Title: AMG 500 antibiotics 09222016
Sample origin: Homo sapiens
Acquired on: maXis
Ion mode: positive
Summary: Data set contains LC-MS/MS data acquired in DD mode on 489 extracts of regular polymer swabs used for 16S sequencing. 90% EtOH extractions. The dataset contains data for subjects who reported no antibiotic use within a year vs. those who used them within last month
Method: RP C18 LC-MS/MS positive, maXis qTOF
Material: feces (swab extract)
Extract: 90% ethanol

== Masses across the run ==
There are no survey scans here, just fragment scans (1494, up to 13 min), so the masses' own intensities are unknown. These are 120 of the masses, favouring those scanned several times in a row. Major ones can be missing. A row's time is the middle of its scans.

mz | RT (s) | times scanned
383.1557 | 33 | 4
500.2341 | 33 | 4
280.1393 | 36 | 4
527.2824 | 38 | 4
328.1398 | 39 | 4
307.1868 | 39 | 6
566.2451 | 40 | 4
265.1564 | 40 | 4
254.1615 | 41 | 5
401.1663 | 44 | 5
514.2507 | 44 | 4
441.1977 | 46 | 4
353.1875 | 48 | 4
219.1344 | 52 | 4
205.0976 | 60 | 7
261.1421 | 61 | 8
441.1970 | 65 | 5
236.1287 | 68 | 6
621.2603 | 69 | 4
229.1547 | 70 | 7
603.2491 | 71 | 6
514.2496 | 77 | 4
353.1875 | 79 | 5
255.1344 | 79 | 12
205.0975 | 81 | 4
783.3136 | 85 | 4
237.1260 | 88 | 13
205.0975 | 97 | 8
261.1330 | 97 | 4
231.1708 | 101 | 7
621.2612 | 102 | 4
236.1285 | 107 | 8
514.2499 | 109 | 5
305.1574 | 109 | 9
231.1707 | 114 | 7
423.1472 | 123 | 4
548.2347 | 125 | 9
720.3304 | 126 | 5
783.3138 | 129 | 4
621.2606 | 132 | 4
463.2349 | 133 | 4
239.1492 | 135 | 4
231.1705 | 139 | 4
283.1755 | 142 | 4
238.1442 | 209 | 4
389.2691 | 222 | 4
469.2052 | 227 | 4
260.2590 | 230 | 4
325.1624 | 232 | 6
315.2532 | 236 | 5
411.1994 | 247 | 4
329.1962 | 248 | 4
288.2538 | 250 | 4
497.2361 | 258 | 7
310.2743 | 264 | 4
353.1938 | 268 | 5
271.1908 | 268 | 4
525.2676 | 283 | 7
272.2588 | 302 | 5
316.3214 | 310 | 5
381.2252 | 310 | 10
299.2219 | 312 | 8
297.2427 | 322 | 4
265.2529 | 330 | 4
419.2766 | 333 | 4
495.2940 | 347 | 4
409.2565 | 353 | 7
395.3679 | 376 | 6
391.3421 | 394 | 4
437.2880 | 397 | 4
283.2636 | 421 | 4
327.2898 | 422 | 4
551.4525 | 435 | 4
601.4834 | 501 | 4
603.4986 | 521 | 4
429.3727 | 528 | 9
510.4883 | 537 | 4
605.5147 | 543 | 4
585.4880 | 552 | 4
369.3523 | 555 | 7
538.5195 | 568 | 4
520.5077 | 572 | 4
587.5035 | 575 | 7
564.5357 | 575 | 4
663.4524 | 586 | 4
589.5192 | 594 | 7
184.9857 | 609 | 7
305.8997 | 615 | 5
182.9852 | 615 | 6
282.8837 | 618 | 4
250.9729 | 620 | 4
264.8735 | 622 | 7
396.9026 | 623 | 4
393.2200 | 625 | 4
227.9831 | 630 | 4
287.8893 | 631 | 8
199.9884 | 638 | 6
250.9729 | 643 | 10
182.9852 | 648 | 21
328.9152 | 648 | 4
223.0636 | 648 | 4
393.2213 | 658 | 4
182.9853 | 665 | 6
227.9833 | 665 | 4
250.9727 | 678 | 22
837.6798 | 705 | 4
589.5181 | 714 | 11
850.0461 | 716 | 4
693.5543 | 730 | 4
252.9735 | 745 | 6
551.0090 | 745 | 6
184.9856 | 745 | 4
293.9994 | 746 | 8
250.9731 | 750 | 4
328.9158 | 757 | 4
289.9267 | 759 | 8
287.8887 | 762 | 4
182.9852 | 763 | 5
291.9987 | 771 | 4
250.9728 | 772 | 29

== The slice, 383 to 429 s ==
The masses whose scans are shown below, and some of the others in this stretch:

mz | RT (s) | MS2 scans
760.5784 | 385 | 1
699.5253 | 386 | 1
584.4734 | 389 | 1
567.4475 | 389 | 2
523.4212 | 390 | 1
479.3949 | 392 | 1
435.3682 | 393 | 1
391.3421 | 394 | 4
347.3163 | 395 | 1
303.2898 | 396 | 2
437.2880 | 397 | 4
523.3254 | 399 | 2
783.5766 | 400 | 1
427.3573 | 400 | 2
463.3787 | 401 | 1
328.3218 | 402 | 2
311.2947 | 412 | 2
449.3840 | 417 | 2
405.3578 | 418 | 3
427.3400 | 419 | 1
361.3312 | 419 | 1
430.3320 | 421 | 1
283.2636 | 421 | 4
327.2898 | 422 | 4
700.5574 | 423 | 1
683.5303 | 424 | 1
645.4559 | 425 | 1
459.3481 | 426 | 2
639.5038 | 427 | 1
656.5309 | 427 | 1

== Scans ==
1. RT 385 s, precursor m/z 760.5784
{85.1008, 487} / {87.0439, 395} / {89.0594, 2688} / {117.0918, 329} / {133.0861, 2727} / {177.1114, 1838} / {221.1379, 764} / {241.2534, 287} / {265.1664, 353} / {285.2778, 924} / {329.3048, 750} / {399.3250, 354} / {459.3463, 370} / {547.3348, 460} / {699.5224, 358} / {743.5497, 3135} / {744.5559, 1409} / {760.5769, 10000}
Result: Assigned product ions: 743.5497 C38H79O13+, 133.0861 C6H13O3+. Tentatively CCCCCCCCCCCCCCOCCOCCOCCOCCOCCOCCOCCOCCOCCOCCOCCOCCO or a related isomer (C38H78O13, [M+NH4]+). Estimated probability 0.51.
Possible structures for C38H78O13 [M+NH4]+ (probability):
- CCCCCCCCCCCCCCOCCOCCOCCOCCOCCOCCOCCOCCOCCOCCOCCOCCO, p=0.22
- not listed, p=0.78

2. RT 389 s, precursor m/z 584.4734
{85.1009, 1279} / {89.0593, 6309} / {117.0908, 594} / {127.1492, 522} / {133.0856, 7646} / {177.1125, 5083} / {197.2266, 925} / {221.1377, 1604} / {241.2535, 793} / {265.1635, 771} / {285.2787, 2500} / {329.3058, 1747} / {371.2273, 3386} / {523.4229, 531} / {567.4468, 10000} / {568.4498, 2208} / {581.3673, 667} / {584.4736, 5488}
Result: Peaks explained: 567.4468 C30H63O9+, 133.0856 C6H13O3+. Tentatively CCCCCCCCCCCCCCOCCOCCOCCOCCOCCOCCOCCOCCO or a related isomer (C30H62O9, [M+NH4]+). Estimated probability 0.51. Likely class: Organooxygen compounds.

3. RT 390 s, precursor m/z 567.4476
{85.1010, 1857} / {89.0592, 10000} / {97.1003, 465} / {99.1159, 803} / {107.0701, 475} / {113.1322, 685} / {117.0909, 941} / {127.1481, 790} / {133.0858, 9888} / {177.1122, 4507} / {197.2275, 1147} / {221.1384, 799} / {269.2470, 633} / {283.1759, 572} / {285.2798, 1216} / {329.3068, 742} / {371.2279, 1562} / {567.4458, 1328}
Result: Elutes with scan 2, and together they fit one molecule, C30H62O9, as [M+NH4]+ there and [M+H]+ here. So this ion is probably C30H63O9+.
Possible structures for C30H62O9 [M+H]+ (probability):
- CCCCCCCCCCCCCCOCCOCCOCCOCCOCCOCCOCCOCCO, p=0.49
- not listed, p=0.51

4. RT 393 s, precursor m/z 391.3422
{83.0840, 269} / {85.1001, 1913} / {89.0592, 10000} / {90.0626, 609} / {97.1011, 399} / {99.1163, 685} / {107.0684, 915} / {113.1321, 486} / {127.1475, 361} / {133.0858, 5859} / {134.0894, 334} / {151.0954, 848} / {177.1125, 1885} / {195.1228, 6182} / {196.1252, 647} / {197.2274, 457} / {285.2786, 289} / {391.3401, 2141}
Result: Peaks explained: 195.1228 C8H19O5+, 151.0954 C6H15O4+, 99.1163 C7H15+, 85.1001 C6H13+. Ion C22H47O5+, likely [M+H]+ of C22H46O5; structure open. Estimated probability 0.99. Likely class: Organooxygen compounds.
Possible structures for C22H46O5 [M+H]+ (probability):
- 2-[2-[2-(2-tetradecoxyethoxy)ethoxy]ethoxy]ethanol, CCCCCCCCCCCCCCOCCOCCOCCOCCO, p=0.48
- not listed, p=0.52

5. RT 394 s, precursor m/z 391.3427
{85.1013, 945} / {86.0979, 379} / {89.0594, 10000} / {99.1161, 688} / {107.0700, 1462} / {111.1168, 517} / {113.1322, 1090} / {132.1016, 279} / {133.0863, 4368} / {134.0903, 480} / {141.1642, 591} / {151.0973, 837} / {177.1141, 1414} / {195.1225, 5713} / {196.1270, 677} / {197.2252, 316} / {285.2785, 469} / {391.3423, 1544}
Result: Peaks explained: 195.1225 C8H19O5+, 113.1322 C8H17+, 107.0700 C4H11O3+, 85.1013 C6H13+. Ion C22H47O5+, likely [M+H]+ of C22H46O5; structure open. Estimated probability 0.98.
Possible structures for C22H46O5 [M+H]+ (probability):
- 2-[2-[2-(2-tetradecoxyethoxy)ethoxy]ethoxy]ethanol, CCCCCCCCCCCCCCOCCOCCOCCOCCO, p=0.48
- not listed, p=0.52

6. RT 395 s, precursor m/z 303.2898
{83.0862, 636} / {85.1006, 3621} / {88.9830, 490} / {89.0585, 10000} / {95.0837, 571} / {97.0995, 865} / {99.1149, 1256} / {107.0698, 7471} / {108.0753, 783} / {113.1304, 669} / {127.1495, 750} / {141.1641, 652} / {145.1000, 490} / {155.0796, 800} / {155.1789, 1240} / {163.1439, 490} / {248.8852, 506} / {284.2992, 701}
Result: Ion formula probably C18H39O3+. This ion alone may not settle the call. Estimated probability 0.82.

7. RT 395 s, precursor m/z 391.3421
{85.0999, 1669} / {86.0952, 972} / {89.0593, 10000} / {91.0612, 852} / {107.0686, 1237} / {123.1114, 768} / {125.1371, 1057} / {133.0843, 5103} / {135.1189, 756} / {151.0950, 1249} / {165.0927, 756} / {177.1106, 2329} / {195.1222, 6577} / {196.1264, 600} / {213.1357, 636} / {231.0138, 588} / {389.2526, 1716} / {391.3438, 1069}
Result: Ion C22H47O5+, likely [M+H]+ of C22H46O5; structure open. A better scan would help confirm this. Estimated probability 0.93.
Possible structures for C22H46O5 [M+H]+ (probability):
- 2-[2-[2-(2-tetradecoxyethoxy)ethoxy]ethoxy]ethanol, CCCCCCCCCCCCCCOCCOCCOCCOCCO, p=0.43
- not listed, p=0.57

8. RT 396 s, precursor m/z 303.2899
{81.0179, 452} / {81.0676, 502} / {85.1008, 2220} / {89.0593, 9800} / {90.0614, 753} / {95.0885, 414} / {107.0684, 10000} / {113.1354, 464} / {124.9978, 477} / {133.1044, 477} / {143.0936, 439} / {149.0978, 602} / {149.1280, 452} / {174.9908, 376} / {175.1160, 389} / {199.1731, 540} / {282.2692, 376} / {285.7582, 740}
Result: Ion formula probably C18H39O3+. This ion alone may not settle the call. Estimated probability 0.78.

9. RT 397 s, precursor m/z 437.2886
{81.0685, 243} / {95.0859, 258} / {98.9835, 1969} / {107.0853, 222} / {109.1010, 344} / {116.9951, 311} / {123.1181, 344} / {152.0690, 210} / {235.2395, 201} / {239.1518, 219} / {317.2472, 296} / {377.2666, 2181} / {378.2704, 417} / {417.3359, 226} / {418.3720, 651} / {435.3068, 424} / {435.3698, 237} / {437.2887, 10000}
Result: Ion formula probably C23H42NaO6+. A better scan would help confirm this.

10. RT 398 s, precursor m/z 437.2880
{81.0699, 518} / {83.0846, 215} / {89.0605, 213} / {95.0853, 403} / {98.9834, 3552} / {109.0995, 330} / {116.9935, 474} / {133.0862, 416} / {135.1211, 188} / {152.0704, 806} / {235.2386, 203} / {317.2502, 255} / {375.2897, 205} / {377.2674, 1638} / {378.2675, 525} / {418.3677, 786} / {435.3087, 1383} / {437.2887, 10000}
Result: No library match. No formula scored well. By mass alone: 152.0704 C8H10NO2+, 95.0853 C7H11+, 81.0699 C6H9+.

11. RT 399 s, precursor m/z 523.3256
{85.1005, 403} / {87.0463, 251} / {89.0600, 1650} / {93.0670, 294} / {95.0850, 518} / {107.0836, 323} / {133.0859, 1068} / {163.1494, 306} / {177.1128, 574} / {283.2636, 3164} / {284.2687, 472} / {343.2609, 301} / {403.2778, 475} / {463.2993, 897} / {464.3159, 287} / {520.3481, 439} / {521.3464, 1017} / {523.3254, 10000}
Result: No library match. No formula scored well. By mass alone: 133.0859 C6H13O3+, 95.0850 C7H11+, 89.0600 C4H9O2+. Often a marker: 133.0859 (polyethylene glycol unit), 89.0600 (polyethylene glycol unit); isomers are possible.

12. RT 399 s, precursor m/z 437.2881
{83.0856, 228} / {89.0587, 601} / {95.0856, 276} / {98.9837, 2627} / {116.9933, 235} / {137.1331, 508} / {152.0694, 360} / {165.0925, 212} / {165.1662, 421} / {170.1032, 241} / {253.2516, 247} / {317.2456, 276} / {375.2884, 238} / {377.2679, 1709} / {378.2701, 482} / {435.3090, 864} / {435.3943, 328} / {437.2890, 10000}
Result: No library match. No formula scored well. By mass alone: 170.1032 C6H12N5O+, 95.0856 C7H11+, 83.0856 C6H11+.

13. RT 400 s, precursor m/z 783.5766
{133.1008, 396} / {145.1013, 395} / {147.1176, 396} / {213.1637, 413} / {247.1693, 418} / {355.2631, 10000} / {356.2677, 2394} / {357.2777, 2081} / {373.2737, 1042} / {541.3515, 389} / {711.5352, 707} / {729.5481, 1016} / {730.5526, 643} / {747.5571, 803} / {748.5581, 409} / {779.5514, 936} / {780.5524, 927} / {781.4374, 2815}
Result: Assigned product ions: 373.2737 C24H37O3+, 357.2777 C24H37O2+, 355.2631 C24H35O2+, 247.1693 C16H23O2+. Tentatively CC(CCC(=O)O)C1CCC2C3C(O)CC4CC(OC(=O)CCC(C)C5CCC6C7C(O)CC8CC(O)CCC8(C)C7CC(O)C56C)CCC4(C)C3CCC12C or a related isomer (C48H78O8, [M+H]+). Estimated probability 0.51.
Possible structures for C48H78O8 [M+H]+ (probability):
- CC(CCC(=O)O)C1CCC2C3C(O)CC4CC(OC(=O)CCC(C)C5CCC6C7C(O)CC8CC(O)CCC8(C)C7CC(O)C56C)CCC4(C)C3CCC12C, p=0.42
- CC(CCC(=O)OC1CCC2(C)C(C1)CC(O)C1C2CC(O)C2(C)C(C(C)CCC(=O)O)CCC12)C1CCC2C3CCC4CC(O)CCC4(C)C3CC(O)C12C, p=0.12
- CC(CCC(=O)OC1CCC2(C)C(C1)CC(O)C1C2CC(O)C2(C)C(C(C)CCC(=O)O)CCC12)C1CCC2C3C(O)CC4CC(O)CCC4(C)C3CCC12C, p=0.07
- not listed, p=0.39

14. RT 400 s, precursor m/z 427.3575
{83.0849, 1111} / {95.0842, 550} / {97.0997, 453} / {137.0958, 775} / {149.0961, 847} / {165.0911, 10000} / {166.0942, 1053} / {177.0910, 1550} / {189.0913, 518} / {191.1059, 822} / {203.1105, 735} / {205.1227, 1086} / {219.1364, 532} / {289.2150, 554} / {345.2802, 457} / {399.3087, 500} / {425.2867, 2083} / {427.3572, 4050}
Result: Ion formula C29H47O2+; adduct and structure open. Estimated probability 0.94.
Possible structures for C29H46O2 [M+H]+ (probability):
- CC(C)=CCCC(C)=CCCC(C)CCCC1(C)CCc2c(C)c(O)c(C)c(C)c2O1, p=0.28
- not listed, p=0.72

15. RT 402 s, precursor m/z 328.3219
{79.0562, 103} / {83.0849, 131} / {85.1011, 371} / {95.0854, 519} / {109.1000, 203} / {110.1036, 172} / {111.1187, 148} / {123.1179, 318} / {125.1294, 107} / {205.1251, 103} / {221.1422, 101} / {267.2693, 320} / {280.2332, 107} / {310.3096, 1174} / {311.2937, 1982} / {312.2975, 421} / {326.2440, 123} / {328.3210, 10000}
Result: Peaks explained: 311.2937 C20H39O2+, 310.3096 C20H40NO+, 95.0854 C7H11+, 85.1011 C6H13+. Tentatively NAE 18:0, CCCCCCCCCCCCCCCCCC(=O)NCCO or a related isomer (C20H41NO2, [M+H]+). Estimated probability 0.56.

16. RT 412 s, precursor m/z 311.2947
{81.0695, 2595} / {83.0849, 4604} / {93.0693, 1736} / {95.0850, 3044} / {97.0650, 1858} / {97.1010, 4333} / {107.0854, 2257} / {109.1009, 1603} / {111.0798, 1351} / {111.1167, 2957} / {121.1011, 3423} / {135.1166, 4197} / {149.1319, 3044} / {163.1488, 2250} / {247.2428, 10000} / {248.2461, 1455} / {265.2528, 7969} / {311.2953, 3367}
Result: Fragment formulas: 265.2528 C18H33O+, 97.1010 C7H13+, 83.0849 C6H11+. Ion formula C20H39O2+; adduct and structure open. Estimated probability 1.00. Likely class: Fatty Acyls.

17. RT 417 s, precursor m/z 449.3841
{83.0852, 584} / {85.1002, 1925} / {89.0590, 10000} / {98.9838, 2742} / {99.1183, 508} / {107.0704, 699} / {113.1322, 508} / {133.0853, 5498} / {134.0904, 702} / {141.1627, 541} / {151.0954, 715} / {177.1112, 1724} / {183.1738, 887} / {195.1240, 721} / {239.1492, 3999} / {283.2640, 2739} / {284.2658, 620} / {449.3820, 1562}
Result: Assigned product ions: 239.1492 C10H23O6+, 183.1738 C12H23O+, 151.0954 C6H15O4+, 107.0704 C4H11O3+, 85.1002 C6H13+, 83.0852 C6H11+. Tentatively CCCCCCCCCCCCCCCOCCOCCOCCOCCOCCO or a related isomer (C25H52O6, [M+H]+). Estimated probability 0.52. Likely class: Organooxygen compounds.
Possible structures for C25H52O6 [M+H]+ (probability):
- CCCCCCCCCCCCCCCOCCOCCOCCOCCOCCO, p=0.23
- not listed, p=0.77

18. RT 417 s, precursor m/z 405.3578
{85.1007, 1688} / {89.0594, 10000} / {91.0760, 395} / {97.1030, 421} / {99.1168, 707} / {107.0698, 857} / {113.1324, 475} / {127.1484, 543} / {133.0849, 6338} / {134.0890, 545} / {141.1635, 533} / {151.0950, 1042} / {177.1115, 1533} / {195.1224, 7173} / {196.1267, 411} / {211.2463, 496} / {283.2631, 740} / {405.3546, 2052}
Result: Assigned ions: 195.1224 C8H19O5+, 107.0698 C4H11O3+, 99.1168 C7H15+, 85.1007 C6H13+. Tentatively 2-[2-[2-(2-pentadecoxyethoxy)ethoxy]ethoxy]ethanol, CCCCCCCCCCCCCCCOCCOCCOCCOCCO or a related isomer (C23H48O5, [M+H]+). Estimated probability 0.67. Likely class: Organooxygen compounds.

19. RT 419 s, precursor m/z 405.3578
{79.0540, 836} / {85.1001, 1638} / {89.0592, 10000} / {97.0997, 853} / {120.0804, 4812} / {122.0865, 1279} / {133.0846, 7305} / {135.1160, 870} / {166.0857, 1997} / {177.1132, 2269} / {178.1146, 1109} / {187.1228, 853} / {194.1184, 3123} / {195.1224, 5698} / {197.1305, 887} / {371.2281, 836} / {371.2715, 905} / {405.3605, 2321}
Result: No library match. No formula scored well. By mass alone: 120.0804 C8H10N+, 89.0592 C4H9O2+, 79.0540 C6H7+. Often a marker: 120.0804 (phenylalanine immonium), 89.0592 (polyethylene glycol unit); isomers are possible.

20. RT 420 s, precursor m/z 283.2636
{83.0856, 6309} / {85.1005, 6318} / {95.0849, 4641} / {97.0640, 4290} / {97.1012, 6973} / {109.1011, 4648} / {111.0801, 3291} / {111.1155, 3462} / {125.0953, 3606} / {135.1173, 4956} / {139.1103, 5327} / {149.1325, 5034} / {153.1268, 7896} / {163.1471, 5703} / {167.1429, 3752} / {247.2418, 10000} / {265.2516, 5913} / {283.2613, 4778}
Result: Ion formula C18H35O2+; adduct and structure open. Estimated probability 1.00.

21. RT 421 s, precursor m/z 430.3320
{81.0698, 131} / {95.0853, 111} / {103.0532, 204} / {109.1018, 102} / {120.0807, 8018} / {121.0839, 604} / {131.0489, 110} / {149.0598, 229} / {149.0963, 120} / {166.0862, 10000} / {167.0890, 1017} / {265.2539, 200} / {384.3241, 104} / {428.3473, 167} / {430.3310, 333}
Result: Fragments: 166.0862 C9H12NO2+, 120.0807 C8H10N+. A weak lead: FA 18:1 amide of phenylalanine, C27H43NO3, [M+H]+. Estimated probability 0.53.

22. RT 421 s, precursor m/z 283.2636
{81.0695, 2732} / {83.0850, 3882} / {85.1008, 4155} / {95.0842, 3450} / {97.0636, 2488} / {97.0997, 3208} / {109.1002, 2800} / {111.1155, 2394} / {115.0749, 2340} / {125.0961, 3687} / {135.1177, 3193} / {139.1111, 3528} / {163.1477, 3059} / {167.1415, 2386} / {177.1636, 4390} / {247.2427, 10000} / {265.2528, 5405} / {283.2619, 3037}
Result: Ion formula C18H35O2+; adduct and structure open. A better scan would help confirm this.

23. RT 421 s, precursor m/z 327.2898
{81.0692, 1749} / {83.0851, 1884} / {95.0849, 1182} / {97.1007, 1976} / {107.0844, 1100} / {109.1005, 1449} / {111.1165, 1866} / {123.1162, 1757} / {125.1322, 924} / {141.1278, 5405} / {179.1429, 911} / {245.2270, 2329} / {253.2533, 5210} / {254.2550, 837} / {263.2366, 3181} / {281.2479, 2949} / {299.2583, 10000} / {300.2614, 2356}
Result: Peaks explained: 299.2583 C18H35O3+, 141.1278 C9H17O+. Ion C20H39O3+, likely [M+H]+ of C20H38O3; structure open. Estimated probability 0.98. Likely class: Fatty Acyls.
Possible structures for C20H38O3 [M+H]+ (probability):
- ethyl 10-oxooctadecanoate, CCCCCCCCC(=O)CCCCCCCCC(=O)OCC, p=0.25
- not listed, p=0.75

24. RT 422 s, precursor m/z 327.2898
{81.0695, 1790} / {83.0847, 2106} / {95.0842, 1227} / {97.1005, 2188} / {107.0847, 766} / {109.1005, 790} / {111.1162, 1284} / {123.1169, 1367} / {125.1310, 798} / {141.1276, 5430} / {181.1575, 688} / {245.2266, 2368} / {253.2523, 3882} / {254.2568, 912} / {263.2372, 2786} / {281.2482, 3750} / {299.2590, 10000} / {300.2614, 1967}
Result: Assigned product ions: 253.2523 C17H33O+, 141.1276 C9H17O+. Ion C20H39O3+, likely [M+H]+ of C20H38O3; structure open. Estimated probability 0.98. Likely class: Fatty Acyls.
Possible structures for C20H38O3 [M+H]+ (probability):
- ethyl 10-oxooctadecanoate, CCCCCCCCC(=O)CCCCCCCCC(=O)OCC, p=0.25
- not listed, p=0.75

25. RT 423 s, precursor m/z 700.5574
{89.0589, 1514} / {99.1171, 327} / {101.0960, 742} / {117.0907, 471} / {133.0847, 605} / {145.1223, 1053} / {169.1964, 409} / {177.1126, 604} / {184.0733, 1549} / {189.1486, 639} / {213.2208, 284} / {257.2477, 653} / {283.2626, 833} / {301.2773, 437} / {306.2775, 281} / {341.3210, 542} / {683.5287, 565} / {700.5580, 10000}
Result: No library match. No formula scored well. Neutral losses: NH3 to 683.5287. By mass alone: 145.1223 C8H17O2+, 117.0907 C6H13O2+, 101.0960 C6H13O+.

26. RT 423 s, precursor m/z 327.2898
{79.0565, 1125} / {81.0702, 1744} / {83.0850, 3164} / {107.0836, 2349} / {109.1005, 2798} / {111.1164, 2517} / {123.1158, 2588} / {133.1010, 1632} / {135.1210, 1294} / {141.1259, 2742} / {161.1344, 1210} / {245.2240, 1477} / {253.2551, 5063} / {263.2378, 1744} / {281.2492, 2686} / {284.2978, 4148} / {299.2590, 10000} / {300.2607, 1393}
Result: Ion formula probably C20H39O3+. The call may need more than this one scan.

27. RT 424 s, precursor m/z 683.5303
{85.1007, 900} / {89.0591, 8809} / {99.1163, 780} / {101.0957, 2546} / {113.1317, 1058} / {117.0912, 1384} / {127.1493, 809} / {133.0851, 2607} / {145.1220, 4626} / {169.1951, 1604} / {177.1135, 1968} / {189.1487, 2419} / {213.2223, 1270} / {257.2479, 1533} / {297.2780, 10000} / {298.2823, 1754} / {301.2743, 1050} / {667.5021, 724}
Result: Fragment formulas: 297.2780 C19H37O2+, 189.1487 C10H21O3+, 145.1220 C8H17O2+, 133.0851 C6H13O3+, 101.0957 C6H13O+, 89.0591 C4H9O2+. Ion C36H75O11+, likely [M+H]+ of C36H74O11; structure open. Estimated probability 0.74. Likely class: Organooxygen compounds.
Possible structures for C36H74O11 [M+H]+ (probability):
- CCCCCCCCCCCCCCCCOCCOCCOCCOCCOCCOCCOCCOCCOCCOCCO, p=0.50
- CCCCCCCCCCCCOCCOCCOCCOCCOCCOCCOCCOCCOCCOCCOCCCC, p=0.07
- not listed, p=0.43

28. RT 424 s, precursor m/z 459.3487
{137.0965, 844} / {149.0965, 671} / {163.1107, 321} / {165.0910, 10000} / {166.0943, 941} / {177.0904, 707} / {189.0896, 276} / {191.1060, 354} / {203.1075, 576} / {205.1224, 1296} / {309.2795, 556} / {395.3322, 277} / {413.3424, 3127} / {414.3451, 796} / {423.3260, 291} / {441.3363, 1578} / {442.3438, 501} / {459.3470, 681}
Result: Assigned product ions: 441.3363 C29H45O3+, 205.1224 C13H17O2+, 177.0904 C11H13O2+, 165.0910 C10H13O2+, 149.0965 C10H13O+, 137.0965 C9H13O+. Ion C29H47O4+, likely [M+H]+ of C29H46O4; structure open. Estimated probability 0.71. Likely class: Prenol lipids.
Possible structures for C29H46O4 [M+H]+ (probability):
- CC(=CCCC(C)CCCC(C)CCCC1(C)CCc2c(C)c(O)c(C)c(C)c2O1)C(=O)O (in silico), p=0.14
- Cc1c(C)c2c(c(C=O)c1O)CCC(C)(C(=O)CCC(C)CCCC(C)CCCC(C)C)O2, p=0.10
- not listed, p=0.76

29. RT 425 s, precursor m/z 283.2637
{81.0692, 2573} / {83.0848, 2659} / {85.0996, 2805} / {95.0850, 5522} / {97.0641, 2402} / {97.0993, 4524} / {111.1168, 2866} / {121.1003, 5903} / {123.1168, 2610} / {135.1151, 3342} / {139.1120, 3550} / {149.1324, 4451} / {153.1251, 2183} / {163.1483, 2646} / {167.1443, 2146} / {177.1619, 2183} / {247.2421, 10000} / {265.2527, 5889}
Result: Peaks explained: 265.2527 C18H33O+, 247.2421 C18H31+, 149.1324 C11H17+, 139.1120 C9H15O+, 121.1003 C9H13+, 95.0850 C7H11+. Ion formula C18H35O2+; adduct and structure open. Estimated probability 1.00.

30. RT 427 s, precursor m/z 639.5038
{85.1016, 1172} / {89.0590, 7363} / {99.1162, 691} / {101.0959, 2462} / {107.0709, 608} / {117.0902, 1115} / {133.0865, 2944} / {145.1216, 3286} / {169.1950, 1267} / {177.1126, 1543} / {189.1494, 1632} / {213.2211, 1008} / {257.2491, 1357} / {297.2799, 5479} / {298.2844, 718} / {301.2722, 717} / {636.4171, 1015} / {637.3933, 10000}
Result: Assigned ions: 169.1950 C12H25+, 145.1216 C8H17O2+, 101.0959 C6H13O+. Ion formula probably C34H71O10+. Estimated probability 0.57.
Possible structures for C34H70O10 [M+H]+ (probability):
- CCCCCCCCCCCCCCCCOCCOCCOCCOCCOCCOCCOCCOCCOCCO, p=0.39
- CCCCCCCCCCCCOCCOCCOCCOCCOCCOCCOCCOCCOCCOCCCC, p=0.04
- not listed, p=0.57

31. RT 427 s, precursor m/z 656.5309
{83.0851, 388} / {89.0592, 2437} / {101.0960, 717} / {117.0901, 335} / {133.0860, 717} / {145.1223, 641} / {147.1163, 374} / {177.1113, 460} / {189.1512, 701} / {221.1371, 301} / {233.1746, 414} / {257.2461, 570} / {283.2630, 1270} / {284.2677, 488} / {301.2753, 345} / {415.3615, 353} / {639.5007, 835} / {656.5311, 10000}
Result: Fragment formulas: 283.2630 C18H35O2+, 145.1223 C8H17O2+, 101.0960 C6H13O+. Ion formula C34H74NO10+; adduct and structure open. Estimated probability 0.92. Likely class: Organooxygen compounds.

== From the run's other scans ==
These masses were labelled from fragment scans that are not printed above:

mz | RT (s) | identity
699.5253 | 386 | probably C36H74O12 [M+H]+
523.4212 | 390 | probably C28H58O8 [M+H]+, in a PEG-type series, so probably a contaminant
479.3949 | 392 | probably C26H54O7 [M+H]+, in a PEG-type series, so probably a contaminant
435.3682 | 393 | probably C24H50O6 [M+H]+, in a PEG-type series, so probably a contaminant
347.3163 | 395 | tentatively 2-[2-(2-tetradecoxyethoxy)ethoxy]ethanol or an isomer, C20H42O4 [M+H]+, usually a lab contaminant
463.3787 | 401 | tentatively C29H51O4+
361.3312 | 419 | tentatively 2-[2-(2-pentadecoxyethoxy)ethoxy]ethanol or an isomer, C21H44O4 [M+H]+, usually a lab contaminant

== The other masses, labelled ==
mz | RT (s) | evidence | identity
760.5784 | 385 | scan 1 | tentatively CCCCCCCCCCCCCCOCCOCCOCCOCCOCCOCCOCCOCCOCCOCCOCCOCCO or an isomer, C38H78O13 [M+NH4]+, usually a lab contaminant
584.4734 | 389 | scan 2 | tentatively CCCCCCCCCCCCCCOCCOCCOCCOCCOCCOCCOCCOCCO or an isomer, C30H62O9 [M+NH4]+, usually a lab contaminant
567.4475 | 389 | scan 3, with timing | probably [M+H]+ of the molecule that gives 584.4734 (tentatively CCCCCCCCCCCCCCOCCOCCOCCOCCOCCOCCOCCOCCO or an isomer), usually a lab contaminant
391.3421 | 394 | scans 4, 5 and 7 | probably C22H46O5 [M+H]+, in a PEG-type series, so probably a contaminant
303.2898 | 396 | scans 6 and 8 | tentatively C18H39O3+, in a PEG-type series, so probably a contaminant
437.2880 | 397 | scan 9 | tentatively C23H42NaO6+
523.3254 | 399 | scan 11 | no label
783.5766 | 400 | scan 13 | tentatively CC(CCC(=O)O)C1CCC2C3C(O)CC4CC(OC(=O)CCC(C)C5CCC6C7C(O)CC8CC(O)CCC8(C)C7CC(O)C56C)CCC4(C)C3CCC12C or an isomer, C48H78O8 [M+H]+
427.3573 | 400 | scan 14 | C29H47O2+
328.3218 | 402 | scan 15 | tentatively NAE 18:0 or an isomer, C20H41NO2 [M+H]+
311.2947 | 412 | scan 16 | C20H39O2+
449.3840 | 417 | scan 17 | tentatively CCCCCCCCCCCCCCCOCCOCCOCCOCCOCCO or an isomer, C25H52O6 [M+H]+, usually a lab contaminant
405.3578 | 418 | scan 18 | tentatively 2-[2-[2-(2-pentadecoxyethoxy)ethoxy]ethoxy]ethanol or an isomer, C23H48O5 [M+H]+, usually a lab contaminant
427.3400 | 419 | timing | probably [M+Na]+ of the molecule that gives 405.3578 (C23H48O5), usually a lab contaminant
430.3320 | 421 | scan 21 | tentatively FA 18:1 amide of phenylalanine, C27H43NO3 [M+H]+
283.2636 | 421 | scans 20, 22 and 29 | C18H35O2+
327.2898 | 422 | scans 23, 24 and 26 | probably C20H38O3 [M+H]+
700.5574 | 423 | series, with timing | probably [M+NH4]+ of the molecule that gives 683.5303 (C36H74O11), in a PEG-type series, so probably a contaminant
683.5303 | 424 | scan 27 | probably C36H74O11 [M+H]+, in a PEG-type series, so probably a contaminant
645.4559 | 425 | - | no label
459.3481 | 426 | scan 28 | probably C29H46O4 [M+H]+
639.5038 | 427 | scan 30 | tentatively C34H71O10+, in a PEG-type series, so probably a contaminant
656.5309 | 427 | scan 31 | C34H74NO10+, in a PEG-type series, so probably a contaminant

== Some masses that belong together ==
- At 389 s, 2 masses probably come from one molecule, tentatively CCCCCCCCCCCCCCOCCOCCOCCOCCOCCOCCOCCOCCO or an isomer (C30H62O9), usually a lab contaminant: 584.4734 [M+NH4]+ and 567.4475 [M+H]+.
- At 418 s, 2 masses probably come from one molecule, tentatively 2-[2-[2-(2-pentadecoxyethoxy)ethoxy]ethoxy]ethanol or an isomer (C23H48O5), usually a lab contaminant: 405.3578 [M+H]+ and 427.3400 [M+Na]+.
- At 424 s, 2 masses probably come from one molecule, C36H74O11, in a PEG-type series, so probably a contaminant: 683.5303 [M+H]+ and 700.5574 [M+NH4]+.